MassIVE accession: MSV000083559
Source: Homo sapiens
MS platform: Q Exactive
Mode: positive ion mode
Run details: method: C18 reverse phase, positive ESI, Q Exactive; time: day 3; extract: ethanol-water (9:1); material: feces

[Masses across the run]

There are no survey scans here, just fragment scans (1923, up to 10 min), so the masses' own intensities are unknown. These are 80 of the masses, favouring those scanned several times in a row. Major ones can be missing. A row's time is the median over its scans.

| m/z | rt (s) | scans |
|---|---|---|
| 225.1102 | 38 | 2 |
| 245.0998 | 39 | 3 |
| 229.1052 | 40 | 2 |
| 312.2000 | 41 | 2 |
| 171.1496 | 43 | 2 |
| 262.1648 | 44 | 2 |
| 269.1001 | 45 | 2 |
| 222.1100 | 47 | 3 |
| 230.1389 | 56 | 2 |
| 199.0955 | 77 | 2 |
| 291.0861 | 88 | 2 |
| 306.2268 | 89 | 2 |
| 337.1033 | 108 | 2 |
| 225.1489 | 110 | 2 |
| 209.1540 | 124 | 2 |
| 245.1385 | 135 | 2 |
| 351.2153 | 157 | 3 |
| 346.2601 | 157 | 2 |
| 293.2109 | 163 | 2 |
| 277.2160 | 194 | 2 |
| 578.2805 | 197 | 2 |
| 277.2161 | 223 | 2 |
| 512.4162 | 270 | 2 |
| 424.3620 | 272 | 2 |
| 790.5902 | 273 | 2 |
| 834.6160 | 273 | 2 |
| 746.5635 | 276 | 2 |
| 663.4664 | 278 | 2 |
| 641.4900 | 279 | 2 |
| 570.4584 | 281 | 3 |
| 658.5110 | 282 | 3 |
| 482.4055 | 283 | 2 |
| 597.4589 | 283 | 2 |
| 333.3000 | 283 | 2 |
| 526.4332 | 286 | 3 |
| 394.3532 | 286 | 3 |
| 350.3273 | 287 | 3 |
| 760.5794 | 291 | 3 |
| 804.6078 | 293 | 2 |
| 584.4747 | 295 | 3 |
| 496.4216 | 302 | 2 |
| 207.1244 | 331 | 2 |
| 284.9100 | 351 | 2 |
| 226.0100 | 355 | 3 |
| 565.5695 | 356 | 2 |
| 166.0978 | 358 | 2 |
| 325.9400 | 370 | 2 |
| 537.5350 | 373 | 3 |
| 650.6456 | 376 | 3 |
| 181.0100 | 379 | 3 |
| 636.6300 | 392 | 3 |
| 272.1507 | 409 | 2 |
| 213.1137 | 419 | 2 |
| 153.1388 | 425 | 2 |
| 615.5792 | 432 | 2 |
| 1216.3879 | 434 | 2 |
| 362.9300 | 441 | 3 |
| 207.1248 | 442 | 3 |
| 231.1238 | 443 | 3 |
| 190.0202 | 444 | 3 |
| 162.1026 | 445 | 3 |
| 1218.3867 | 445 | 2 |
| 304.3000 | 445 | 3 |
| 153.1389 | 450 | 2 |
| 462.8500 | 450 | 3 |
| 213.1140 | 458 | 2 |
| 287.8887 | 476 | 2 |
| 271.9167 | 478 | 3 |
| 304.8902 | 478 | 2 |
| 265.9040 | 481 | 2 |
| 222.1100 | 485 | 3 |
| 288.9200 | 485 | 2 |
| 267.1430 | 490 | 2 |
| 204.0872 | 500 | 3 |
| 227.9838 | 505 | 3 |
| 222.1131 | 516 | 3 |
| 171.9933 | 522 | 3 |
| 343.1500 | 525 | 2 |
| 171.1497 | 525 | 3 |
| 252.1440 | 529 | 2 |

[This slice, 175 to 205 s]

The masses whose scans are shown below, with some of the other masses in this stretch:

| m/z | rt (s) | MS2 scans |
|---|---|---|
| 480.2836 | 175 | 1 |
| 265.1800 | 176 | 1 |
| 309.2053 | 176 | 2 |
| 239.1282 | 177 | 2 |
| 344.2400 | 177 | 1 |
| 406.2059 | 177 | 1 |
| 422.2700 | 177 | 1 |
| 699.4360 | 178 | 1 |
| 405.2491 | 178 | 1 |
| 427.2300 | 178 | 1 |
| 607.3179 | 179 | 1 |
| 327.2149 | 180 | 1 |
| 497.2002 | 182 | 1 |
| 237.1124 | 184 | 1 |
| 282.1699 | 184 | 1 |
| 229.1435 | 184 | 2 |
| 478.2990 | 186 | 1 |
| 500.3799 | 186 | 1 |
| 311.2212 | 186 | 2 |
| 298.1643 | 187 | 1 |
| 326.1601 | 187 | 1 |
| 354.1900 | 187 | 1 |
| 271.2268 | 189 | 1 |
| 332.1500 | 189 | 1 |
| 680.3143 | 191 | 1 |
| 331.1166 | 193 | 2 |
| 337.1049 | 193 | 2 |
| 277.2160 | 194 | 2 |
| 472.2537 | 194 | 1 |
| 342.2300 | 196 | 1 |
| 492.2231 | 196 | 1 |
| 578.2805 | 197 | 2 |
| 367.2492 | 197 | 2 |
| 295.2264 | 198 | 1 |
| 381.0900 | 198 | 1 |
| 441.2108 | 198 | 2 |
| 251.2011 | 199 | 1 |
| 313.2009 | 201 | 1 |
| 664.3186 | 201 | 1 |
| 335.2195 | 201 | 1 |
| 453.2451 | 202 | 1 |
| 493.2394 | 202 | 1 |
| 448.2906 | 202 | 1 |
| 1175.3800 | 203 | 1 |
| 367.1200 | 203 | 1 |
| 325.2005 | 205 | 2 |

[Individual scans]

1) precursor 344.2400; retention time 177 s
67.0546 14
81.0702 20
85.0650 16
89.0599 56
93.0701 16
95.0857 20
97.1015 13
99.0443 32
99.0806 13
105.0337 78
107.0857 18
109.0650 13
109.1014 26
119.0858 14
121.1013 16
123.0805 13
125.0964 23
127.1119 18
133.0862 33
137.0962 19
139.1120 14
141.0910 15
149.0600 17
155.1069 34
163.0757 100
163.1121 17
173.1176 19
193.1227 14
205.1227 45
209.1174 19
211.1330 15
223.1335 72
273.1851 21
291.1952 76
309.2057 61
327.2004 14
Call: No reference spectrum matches. No confident formula. Small ions: 121.1013 C9H13+, 119.0858 C9H11+, 109.1014 C8H13+, 107.0857 C8H11+, 97.1015 C7H13+, 95.0857 C7H11+, 93.0701 C7H9+, 89.0599 C4H9O2+, 81.0702 C6H9+, 67.0546 C5H7+.

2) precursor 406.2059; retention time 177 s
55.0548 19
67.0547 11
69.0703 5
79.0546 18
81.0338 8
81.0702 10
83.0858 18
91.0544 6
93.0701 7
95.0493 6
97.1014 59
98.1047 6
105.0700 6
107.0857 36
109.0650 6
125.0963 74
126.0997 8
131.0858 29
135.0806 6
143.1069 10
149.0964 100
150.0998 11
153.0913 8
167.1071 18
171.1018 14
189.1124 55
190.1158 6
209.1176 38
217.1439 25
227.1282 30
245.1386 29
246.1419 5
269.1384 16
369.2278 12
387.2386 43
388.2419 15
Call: Likely formula C18H28O9 ([M+NH4]+, ion C18H32NO9+). A better scan would help confirm this.
Fragment ions:
269.1384 = C14H21O5+
245.1386 = C12H21O5+
227.1282 = C12H19O4+
217.1439 = C11H21O4+
209.1176 = C12H17O3+
189.1124 = C9H17O4+
171.1018 = C9H15O3+
167.1071 = C10H15O2+
153.0913 = C9H13O2+
149.0964 = C10H13O+
143.1069 = C8H15O2+
135.0806 = C9H11O+
131.0858 = C10H11+
125.0963 = C8H13O+
109.0650 = C7H9O+
107.0857 = C8H11+
105.0700 = C8H9+
97.1014 = C7H13+
95.0493 = C6H7O+
93.0701 = C7H9+
91.0544 = C7H7+
83.0858 = C6H11+
81.0702 = C6H9+
81.0338 = C5H5O+
79.0546 = C6H7+
69.0703 = C5H9+
67.0547 = C5H7+
55.0548 = C4H7+

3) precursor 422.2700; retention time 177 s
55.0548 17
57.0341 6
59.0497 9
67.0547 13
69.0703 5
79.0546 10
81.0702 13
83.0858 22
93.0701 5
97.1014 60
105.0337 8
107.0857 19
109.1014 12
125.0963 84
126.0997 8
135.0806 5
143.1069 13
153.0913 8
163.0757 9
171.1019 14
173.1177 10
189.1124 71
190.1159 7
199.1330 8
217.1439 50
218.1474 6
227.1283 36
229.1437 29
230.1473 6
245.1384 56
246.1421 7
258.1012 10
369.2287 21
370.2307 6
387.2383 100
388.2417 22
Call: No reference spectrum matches. No confident formula. Small ions: 109.1014 C8H13+, 107.0857 C8H11+, 97.1014 C7H13+, 93.0701 C7H9+, 83.0858 C6H11+, 81.0702 C6H9+, 79.0546 C6H7+, 69.0703 C5H9+, 67.0547 C5H7+, 59.0497 C3H7O+, 57.0341 C3H5O+, 55.0548 C4H7+.

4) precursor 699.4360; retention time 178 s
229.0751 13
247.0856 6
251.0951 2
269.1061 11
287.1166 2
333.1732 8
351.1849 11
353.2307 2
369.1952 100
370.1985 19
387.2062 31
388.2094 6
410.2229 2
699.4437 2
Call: Ion formula probably C37H63O12+. A better scan would help confirm this. Some main peaks are unassigned, so the spectrum may be mixed.

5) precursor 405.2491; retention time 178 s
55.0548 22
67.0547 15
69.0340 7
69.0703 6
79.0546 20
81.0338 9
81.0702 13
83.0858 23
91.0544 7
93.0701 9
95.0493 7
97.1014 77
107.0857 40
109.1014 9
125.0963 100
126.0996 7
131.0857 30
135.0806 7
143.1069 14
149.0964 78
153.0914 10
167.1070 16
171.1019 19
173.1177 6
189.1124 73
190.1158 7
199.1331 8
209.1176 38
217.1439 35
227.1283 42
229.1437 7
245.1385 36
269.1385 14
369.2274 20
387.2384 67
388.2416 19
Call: Ion formula probably C20H37O8+.
Fragment ions:
387.2384 = C20H35O7+ (H2O lost)
369.2274 = C20H33O6+ (2 H2O lost)
245.1385 = C12H21O5+
229.1437 = C12H21O4+
227.1283 = C12H19O4+
217.1439 = C11H21O4+
209.1176 = C12H17O3+
199.1331 = C11H19O3+
189.1124 = C9H17O4+
173.1177 = C9H17O3+
171.1019 = C9H15O3+
167.1070 = C10H15O2+
153.0914 = C9H13O2+
149.0964 = C10H13O+
143.1069 = C8H15O2+
135.0806 = C9H11O+
131.0857 = C10H11+
125.0963 = C8H13O+
109.1014 = C8H13+
107.0857 = C8H11+
97.1014 = C7H13+
95.0493 = C6H7O+
93.0701 = C7H9+
91.0544 = C7H7+
83.0858 = C6H11+
81.0702 = C6H9+
81.0338 = C5H5O+
79.0546 = C6H7+
69.0703 = C5H9+
69.0340 = C4H5O+
67.0547 = C5H7+
55.0548 = C4H7+

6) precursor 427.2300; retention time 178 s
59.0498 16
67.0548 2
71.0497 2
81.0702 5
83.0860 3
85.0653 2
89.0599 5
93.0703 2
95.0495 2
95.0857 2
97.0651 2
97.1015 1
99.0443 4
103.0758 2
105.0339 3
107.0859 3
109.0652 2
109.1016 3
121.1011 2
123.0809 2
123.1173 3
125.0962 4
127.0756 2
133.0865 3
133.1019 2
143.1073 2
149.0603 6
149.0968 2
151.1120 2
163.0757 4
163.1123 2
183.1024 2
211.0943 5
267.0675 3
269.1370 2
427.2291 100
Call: Likely formula C20H36O8 ([M+Na]+, ion C20H36NaO8+).
Fragment ions:
427.2291 = precursor
269.1370 = C12H22NaO5+
211.0943 = C9H16NaO4+
183.1024 = C10H15O3+
163.1123 = C11H15O+
163.0757 = C10H11O2+
151.1120 = C10H15O+
149.0968 = C10H13O+
149.0603 = C9H9O2+
143.1073 = C8H15O2+
133.1019 = C10H13+
133.0865 = C6H13O3+
127.0756 = C7H11O2+
125.0962 = C8H13O+
123.1173 = C9H15+
123.0809 = C8H11O+
121.1011 = C9H13+
109.1016 = C8H13+
109.0652 = C7H9O+
107.0859 = C8H11+
105.0339 = C7H5O+
103.0758 = C5H11O2+
99.0443 = C5H7O2+
97.1015 = C7H13+
97.0651 = C6H9O+
95.0857 = C7H11+
95.0495 = C6H7O+
93.0703 = C7H9+
89.0599 = C4H9O2+
85.0653 = C5H9O+
83.0860 = C6H11+
81.0702 = C6H9+
71.0497 = C4H7O+
67.0548 = C5H7+
59.0498 = C3H7O+

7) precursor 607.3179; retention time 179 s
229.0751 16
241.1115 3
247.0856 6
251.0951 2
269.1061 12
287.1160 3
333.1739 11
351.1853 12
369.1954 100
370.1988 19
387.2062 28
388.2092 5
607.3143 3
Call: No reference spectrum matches. Formula candidates: C29H53O9P2+, score 0.20.

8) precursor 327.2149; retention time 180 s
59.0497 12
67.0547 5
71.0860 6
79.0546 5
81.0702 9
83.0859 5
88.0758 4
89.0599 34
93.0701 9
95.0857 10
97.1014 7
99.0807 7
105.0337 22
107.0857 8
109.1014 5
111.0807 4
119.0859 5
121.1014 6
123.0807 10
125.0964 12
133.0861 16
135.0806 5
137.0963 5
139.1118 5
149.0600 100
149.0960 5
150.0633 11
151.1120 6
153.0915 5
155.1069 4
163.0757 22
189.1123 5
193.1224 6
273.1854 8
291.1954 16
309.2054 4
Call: Ion formula probably C18H31O5+.
Fragment ions:
309.2054 = C18H29O4+ (H2O lost)
291.1954 = C18H27O3+ (2 H2O lost)
273.1854 = C18H25O2+ (3 H2O lost)
193.1224 = C12H17O2+
189.1123 = C9H17O4+
163.0757 = C10H11O2+
155.1069 = C9H15O2+
153.0915 = C9H13O2+
151.1120 = C10H15O+
149.0960 = C10H13O+
149.0600 = C9H9O2+
139.1118 = C9H15O+
137.0963 = C9H13O+
135.0806 = C9H11O+
125.0964 = C8H13O+
123.0807 = C8H11O+
121.1014 = C9H13+
119.0859 = C9H11+
111.0807 = C7H11O+
109.1014 = C8H13+
107.0857 = C8H11+
105.0337 = C7H5O+
99.0807 = C6H11O+
97.1014 = C7H13+
95.0857 = C7H11+
93.0701 = C7H9+
83.0859 = C6H11+
81.0702 = C6H9+
79.0546 = C6H7+
71.0860 = C5H11+
67.0547 = C5H7+
59.0497 = C3H7O+

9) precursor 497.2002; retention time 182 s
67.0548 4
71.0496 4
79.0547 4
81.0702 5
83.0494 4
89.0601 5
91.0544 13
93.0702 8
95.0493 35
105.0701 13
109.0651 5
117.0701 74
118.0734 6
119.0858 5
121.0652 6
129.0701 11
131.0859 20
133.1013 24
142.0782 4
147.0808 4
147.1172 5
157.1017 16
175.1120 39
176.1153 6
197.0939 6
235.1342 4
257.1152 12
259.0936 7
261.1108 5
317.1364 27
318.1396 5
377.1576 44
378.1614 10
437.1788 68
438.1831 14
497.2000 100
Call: Likely formula C22H34O11 ([M+Na]+, ion C22H34NaO11+).
Fragment ions:
497.2000 = precursor
437.1788 = C20H30NaO9+ (C2H4O2 lost)
377.1576 = C18H26NaO7+
317.1364 = C16H22NaO5+
261.1108 = C13H18NaO4+
259.0936 = C13H16NaO4+
257.1152 = C14H18NaO3+
235.1342 = C14H19O3+
197.0939 = C12H14NaO+
175.1120 = C12H15O+
157.1017 = C12H13+
147.1172 = C11H15+
147.0808 = C10H11O+
133.1013 = C10H13+
131.0859 = C10H11+
129.0701 = C10H9+
121.0652 = C8H9O+
119.0858 = C9H11+
117.0701 = C9H9+
109.0651 = C7H9O+
105.0701 = C8H9+
95.0493 = C6H7O+
93.0702 = C7H9+
91.0544 = C7H7+
89.0601 = C4H9O2+
83.0494 = C5H7O+
81.0702 = C6H9+
79.0547 = C6H7+
71.0496 = C4H7O+
67.0548 = C5H7+

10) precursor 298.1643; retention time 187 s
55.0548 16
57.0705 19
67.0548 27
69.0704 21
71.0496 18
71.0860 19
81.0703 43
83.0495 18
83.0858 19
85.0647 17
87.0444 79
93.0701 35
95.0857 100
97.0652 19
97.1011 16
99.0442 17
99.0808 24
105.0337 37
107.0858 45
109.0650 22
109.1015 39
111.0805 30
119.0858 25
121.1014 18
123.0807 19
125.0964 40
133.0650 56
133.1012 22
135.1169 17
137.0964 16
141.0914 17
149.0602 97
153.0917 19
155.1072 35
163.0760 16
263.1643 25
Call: Likely formula C15H20O5 ([M+NH4]+, ion C15H24NO5+).
Fragment ions:
163.0760 = C10H11O2+
155.1072 = C9H15O2+
153.0917 = C9H13O2+
149.0602 = C9H9O2+
141.0914 = C8H13O2+
137.0964 = C9H13O+
135.1169 = C10H15+
133.1012 = C10H13+
133.0650 = C9H9O+
125.0964 = C8H13O+
123.0807 = C8H11O+
121.1014 = C9H13+
119.0858 = C9H11+
111.0805 = C7H11O+
109.1015 = C8H13+
109.0650 = C7H9O+
107.0858 = C8H11+
105.0337 = C7H5O+
99.0808 = C6H11O+
99.0442 = C5H7O2+
97.1011 = C7H13+
97.0652 = C6H9O+
95.0857 = C7H11+
93.0701 = C7H9+
87.0444 = C4H7O2+
85.0647 = C5H9O+
83.0858 = C6H11+
83.0495 = C5H7O+
81.0703 = C6H9+
71.0860 = C5H11+
71.0496 = C4H7O+
69.0704 = C5H9+
67.0548 = C5H7+
57.0705 = C4H9+
55.0548 = C4H7+

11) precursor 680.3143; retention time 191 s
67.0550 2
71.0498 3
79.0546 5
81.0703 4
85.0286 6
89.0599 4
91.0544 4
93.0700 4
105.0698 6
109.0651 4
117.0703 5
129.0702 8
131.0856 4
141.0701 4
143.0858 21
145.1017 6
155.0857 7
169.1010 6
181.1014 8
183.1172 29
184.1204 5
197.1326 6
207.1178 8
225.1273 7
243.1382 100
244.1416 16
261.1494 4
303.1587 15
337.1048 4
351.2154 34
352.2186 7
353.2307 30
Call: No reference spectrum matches. Formula candidates: C30H50NO16+, score 0.57. Top candidate: [M+NH4]+ of C30H46O16. Assuming C30H50NO16+: assigned product ions: 353.2307 C20H33O5+, 351.2154 C20H31O5+, 303.1587 C18H23O4+, 261.1494 C16H21O3+, 243.1382 C16H19O2+, 225.1273 C16H17O+, 207.1178 C16H15+, 197.1326 C15H17+, 183.1172 C14H15+, 181.1014 C14H13+, 169.1010 C13H13+, 155.0857 C12H11+, 145.1017 C11H13+, 143.0858 C11H11+, 141.0701 C11H9+, 131.0856 C10H11+, 129.0702 C10H9+, 117.0703 C9H9+, 109.0651 C7H9O+, 105.0698 C8H9+, 91.0544 C7H7+, 85.0286 C4H5O2+, 81.0703 C6H9+, 79.0546 C6H7+.

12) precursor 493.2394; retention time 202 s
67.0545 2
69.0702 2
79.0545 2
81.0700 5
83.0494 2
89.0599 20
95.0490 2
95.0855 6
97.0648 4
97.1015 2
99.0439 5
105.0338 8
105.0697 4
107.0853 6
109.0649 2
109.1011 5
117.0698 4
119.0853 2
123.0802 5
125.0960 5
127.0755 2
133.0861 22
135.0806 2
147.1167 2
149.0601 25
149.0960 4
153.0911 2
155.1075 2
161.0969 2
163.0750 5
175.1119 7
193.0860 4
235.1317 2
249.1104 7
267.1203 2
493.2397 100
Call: Ion formula probably C24H38NaO9+.
Fragment ions:
493.2397 = precursor
267.1203 = C12H20NaO5+
249.1104 = C12H18NaO4+
193.0860 = C11H13O3+
175.1119 = C12H15O+
163.0750 = C10H11O2+
161.0969 = C11H13O+
155.1075 = C9H15O2+
153.0911 = C9H13O2+
149.0960 = C10H13O+
149.0601 = C9H9O2+
147.1167 = C11H15+
135.0806 = C9H11O+
133.0861 = C6H13O3+
127.0755 = C7H11O2+
125.0960 = C8H13O+
123.0802 = C8H11O+
119.0853 = C9H11+
117.0698 = C9H9+
109.1011 = C8H13+
109.0649 = C7H9O+
107.0853 = C8H11+
105.0697 = C8H9+
105.0338 = C7H5O+
99.0439 = C5H7O2+
97.1015 = C7H13+
97.0648 = C6H9O+
95.0855 = C7H11+
95.0490 = C6H7O+
89.0599 = C4H9O2+
83.0494 = C5H7O+
81.0700 = C6H9+
79.0545 = C6H7+
69.0702 = C5H9+
67.0545 = C5H7+

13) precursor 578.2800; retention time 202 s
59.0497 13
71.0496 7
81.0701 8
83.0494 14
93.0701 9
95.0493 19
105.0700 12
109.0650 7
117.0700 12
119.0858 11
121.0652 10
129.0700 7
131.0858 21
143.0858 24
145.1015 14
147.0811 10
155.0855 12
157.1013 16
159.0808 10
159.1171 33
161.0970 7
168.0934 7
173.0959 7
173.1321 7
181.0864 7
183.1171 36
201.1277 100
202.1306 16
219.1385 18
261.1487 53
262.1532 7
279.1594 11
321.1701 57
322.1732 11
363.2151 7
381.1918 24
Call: Ion formula probably C26H44NO13+.
Fragment ions:
381.1918 = C20H29O7+
363.2151 = C21H31O5+
321.1701 = C18H25O5+
279.1594 = C16H23O4+
261.1487 = C16H21O3+
219.1385 = C14H19O2+
201.1277 = C14H17O+
183.1171 = C14H15+
181.0864 = C10H13O3+
173.1321 = C13H17+
173.0959 = C12H13O+
161.0970 = C11H13O+
159.1171 = C12H15+
159.0808 = C11H11O+
157.1013 = C12H13+
155.0855 = C12H11+
147.0811 = C10H11O+
145.1015 = C11H13+
143.0858 = C11H11+
131.0858 = C10H11+
129.0700 = C10H9+
121.0652 = C8H9O+
119.0858 = C9H11+
117.0700 = C9H9+
109.0650 = C7H9O+
105.0700 = C8H9+
95.0493 = C6H7O+
93.0701 = C7H9+
83.0494 = C5H7O+
81.0701 = C6H9+
71.0496 = C4H7O+
59.0497 = C3H7O+

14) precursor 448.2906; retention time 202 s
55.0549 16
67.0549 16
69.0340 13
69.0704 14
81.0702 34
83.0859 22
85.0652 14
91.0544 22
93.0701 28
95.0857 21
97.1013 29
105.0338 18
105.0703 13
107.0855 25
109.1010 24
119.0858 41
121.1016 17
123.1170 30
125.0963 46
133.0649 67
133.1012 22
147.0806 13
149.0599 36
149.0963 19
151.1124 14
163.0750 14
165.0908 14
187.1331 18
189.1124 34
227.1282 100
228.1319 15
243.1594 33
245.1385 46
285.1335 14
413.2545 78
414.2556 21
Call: Ion formula probably C22H42NO8+.
Fragment ions:
413.2545 = C22H37O7+ (H2O + NH3 lost)
245.1385 = C12H21O5+
243.1594 = C13H23O4+
227.1282 = C12H19O4+
189.1124 = C9H17O4+
187.1331 = C10H19O3+
165.0908 = C10H13O2+
163.0750 = C10H11O2+
151.1124 = C10H15O+
149.0963 = C10H13O+
149.0599 = C9H9O2+
147.0806 = C10H11O+
133.1012 = C10H13+
133.0649 = C9H9O+
125.0963 = C8H13O+
123.1170 = C9H15+
121.1016 = C9H13+
119.0858 = C9H11+
109.1010 = C8H13+
107.0855 = C8H11+
105.0703 = C8H9+
105.0338 = C7H5O+
97.1013 = C7H13+
95.0857 = C7H11+
93.0701 = C7H9+
91.0544 = C7H7+
85.0652 = C5H9O+
83.0859 = C6H11+
81.0702 = C6H9+
69.0704 = C5H9+
69.0340 = C4H5O+
67.0549 = C5H7+
55.0549 = C4H7+

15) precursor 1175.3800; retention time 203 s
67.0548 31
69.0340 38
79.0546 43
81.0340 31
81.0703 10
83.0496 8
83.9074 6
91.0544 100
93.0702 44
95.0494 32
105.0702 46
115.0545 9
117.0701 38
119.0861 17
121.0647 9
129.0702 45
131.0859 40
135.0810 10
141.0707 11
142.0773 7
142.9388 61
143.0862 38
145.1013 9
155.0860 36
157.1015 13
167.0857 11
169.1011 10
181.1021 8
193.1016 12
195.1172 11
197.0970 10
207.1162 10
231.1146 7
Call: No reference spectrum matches. No confident formula. Small ions: 169.1011 C13H13+, 157.1015 C12H13+, 155.0860 C12H11+, 145.1013 C11H13+, 143.0862 C11H11+, 141.0707 C11H9+, 131.0859 C10H11+, 129.0702 C10H9+, 119.0861 C9H11+, 117.0701 C9H9+, 115.0545 C9H7+, 105.0702 C8H9+, 93.0702 C7H9+, 91.0544 C7H7+, 83.0496 C5H7O+, 81.0703 C6H9+, 81.0340 C5H5O+, 79.0546 C6H7+, 69.0340 C4H5O+, 67.0548 C5H7+.

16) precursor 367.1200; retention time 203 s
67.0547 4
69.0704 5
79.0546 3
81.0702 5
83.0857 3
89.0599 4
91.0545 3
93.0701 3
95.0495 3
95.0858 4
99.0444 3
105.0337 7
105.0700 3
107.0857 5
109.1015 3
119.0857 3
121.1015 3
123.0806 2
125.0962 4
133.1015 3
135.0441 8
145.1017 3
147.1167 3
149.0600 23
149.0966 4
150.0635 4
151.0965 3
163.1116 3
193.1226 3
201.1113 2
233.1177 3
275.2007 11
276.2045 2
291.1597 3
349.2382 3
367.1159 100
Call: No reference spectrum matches. No confident formula. Small ions: 147.1167 C11H15+, 145.1017 C11H13+, 133.1015 C10H13+, 121.1015 C9H13+, 119.0857 C9H11+, 109.1015 C8H13+, 107.0857 C8H11+, 105.0700 C8H9+, 95.0858 C7H11+, 93.0701 C7H9+, 91.0545 C7H7+, 89.0599 C4H9O2+, 83.0857 C6H11+, 81.0702 C6H9+, 79.0546 C6H7+, 69.0704 C5H9+, 67.0547 C5H7+.

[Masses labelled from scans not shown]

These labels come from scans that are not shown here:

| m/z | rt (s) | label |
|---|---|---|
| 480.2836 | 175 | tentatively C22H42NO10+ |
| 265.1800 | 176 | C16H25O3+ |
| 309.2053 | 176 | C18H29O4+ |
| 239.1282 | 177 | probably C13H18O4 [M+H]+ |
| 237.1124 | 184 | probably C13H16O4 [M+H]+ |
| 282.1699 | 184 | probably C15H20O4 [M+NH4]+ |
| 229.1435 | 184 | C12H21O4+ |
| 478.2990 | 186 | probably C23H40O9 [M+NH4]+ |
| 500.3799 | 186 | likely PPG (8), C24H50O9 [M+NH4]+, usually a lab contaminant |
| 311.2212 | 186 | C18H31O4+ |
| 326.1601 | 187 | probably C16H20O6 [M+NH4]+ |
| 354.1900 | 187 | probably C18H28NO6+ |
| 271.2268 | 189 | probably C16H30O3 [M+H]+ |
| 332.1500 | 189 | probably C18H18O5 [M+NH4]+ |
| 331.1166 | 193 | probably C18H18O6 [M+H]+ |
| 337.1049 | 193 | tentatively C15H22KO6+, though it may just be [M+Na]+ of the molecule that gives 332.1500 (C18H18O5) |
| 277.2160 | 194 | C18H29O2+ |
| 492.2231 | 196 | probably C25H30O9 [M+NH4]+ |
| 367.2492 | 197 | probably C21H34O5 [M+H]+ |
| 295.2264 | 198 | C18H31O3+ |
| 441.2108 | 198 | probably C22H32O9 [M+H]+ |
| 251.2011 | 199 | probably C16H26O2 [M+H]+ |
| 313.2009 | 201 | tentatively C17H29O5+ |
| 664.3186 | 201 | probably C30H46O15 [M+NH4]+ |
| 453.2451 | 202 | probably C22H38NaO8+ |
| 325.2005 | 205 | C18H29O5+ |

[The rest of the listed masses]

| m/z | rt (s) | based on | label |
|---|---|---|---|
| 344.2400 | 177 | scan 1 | not assigned |
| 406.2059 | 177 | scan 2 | probably C18H28O9 [M+NH4]+ |
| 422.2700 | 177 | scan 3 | not assigned |
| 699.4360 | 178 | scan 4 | tentatively C37H63O12+ (the spectrum may be mixed) |
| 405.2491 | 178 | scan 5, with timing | probably [M+H]+ of the molecule that gives 427.2300 (C20H36O8) |
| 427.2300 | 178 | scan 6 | probably C20H36O8 [M+Na]+ |
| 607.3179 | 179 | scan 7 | not assigned |
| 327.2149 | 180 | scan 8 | tentatively C18H31O5+ |
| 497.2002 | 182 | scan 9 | probably C22H34O11 [M+Na]+ |
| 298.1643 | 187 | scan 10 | probably C15H20O5 [M+NH4]+ |
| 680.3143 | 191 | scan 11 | not assigned |
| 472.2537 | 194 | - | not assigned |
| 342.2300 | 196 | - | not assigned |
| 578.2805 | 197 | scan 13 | tentatively C26H44NO13+ |
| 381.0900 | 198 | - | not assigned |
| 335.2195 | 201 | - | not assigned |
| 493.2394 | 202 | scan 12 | tentatively C24H38NaO9+ |
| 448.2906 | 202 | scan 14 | tentatively C22H42NO8+ |
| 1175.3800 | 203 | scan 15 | not assigned |
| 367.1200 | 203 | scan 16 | not assigned |

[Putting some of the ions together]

- At 178 s, 2 masses probably come from one molecule, C20H36O8: 427.2300 [M+Na]+ and 405.2491 [M+H]+.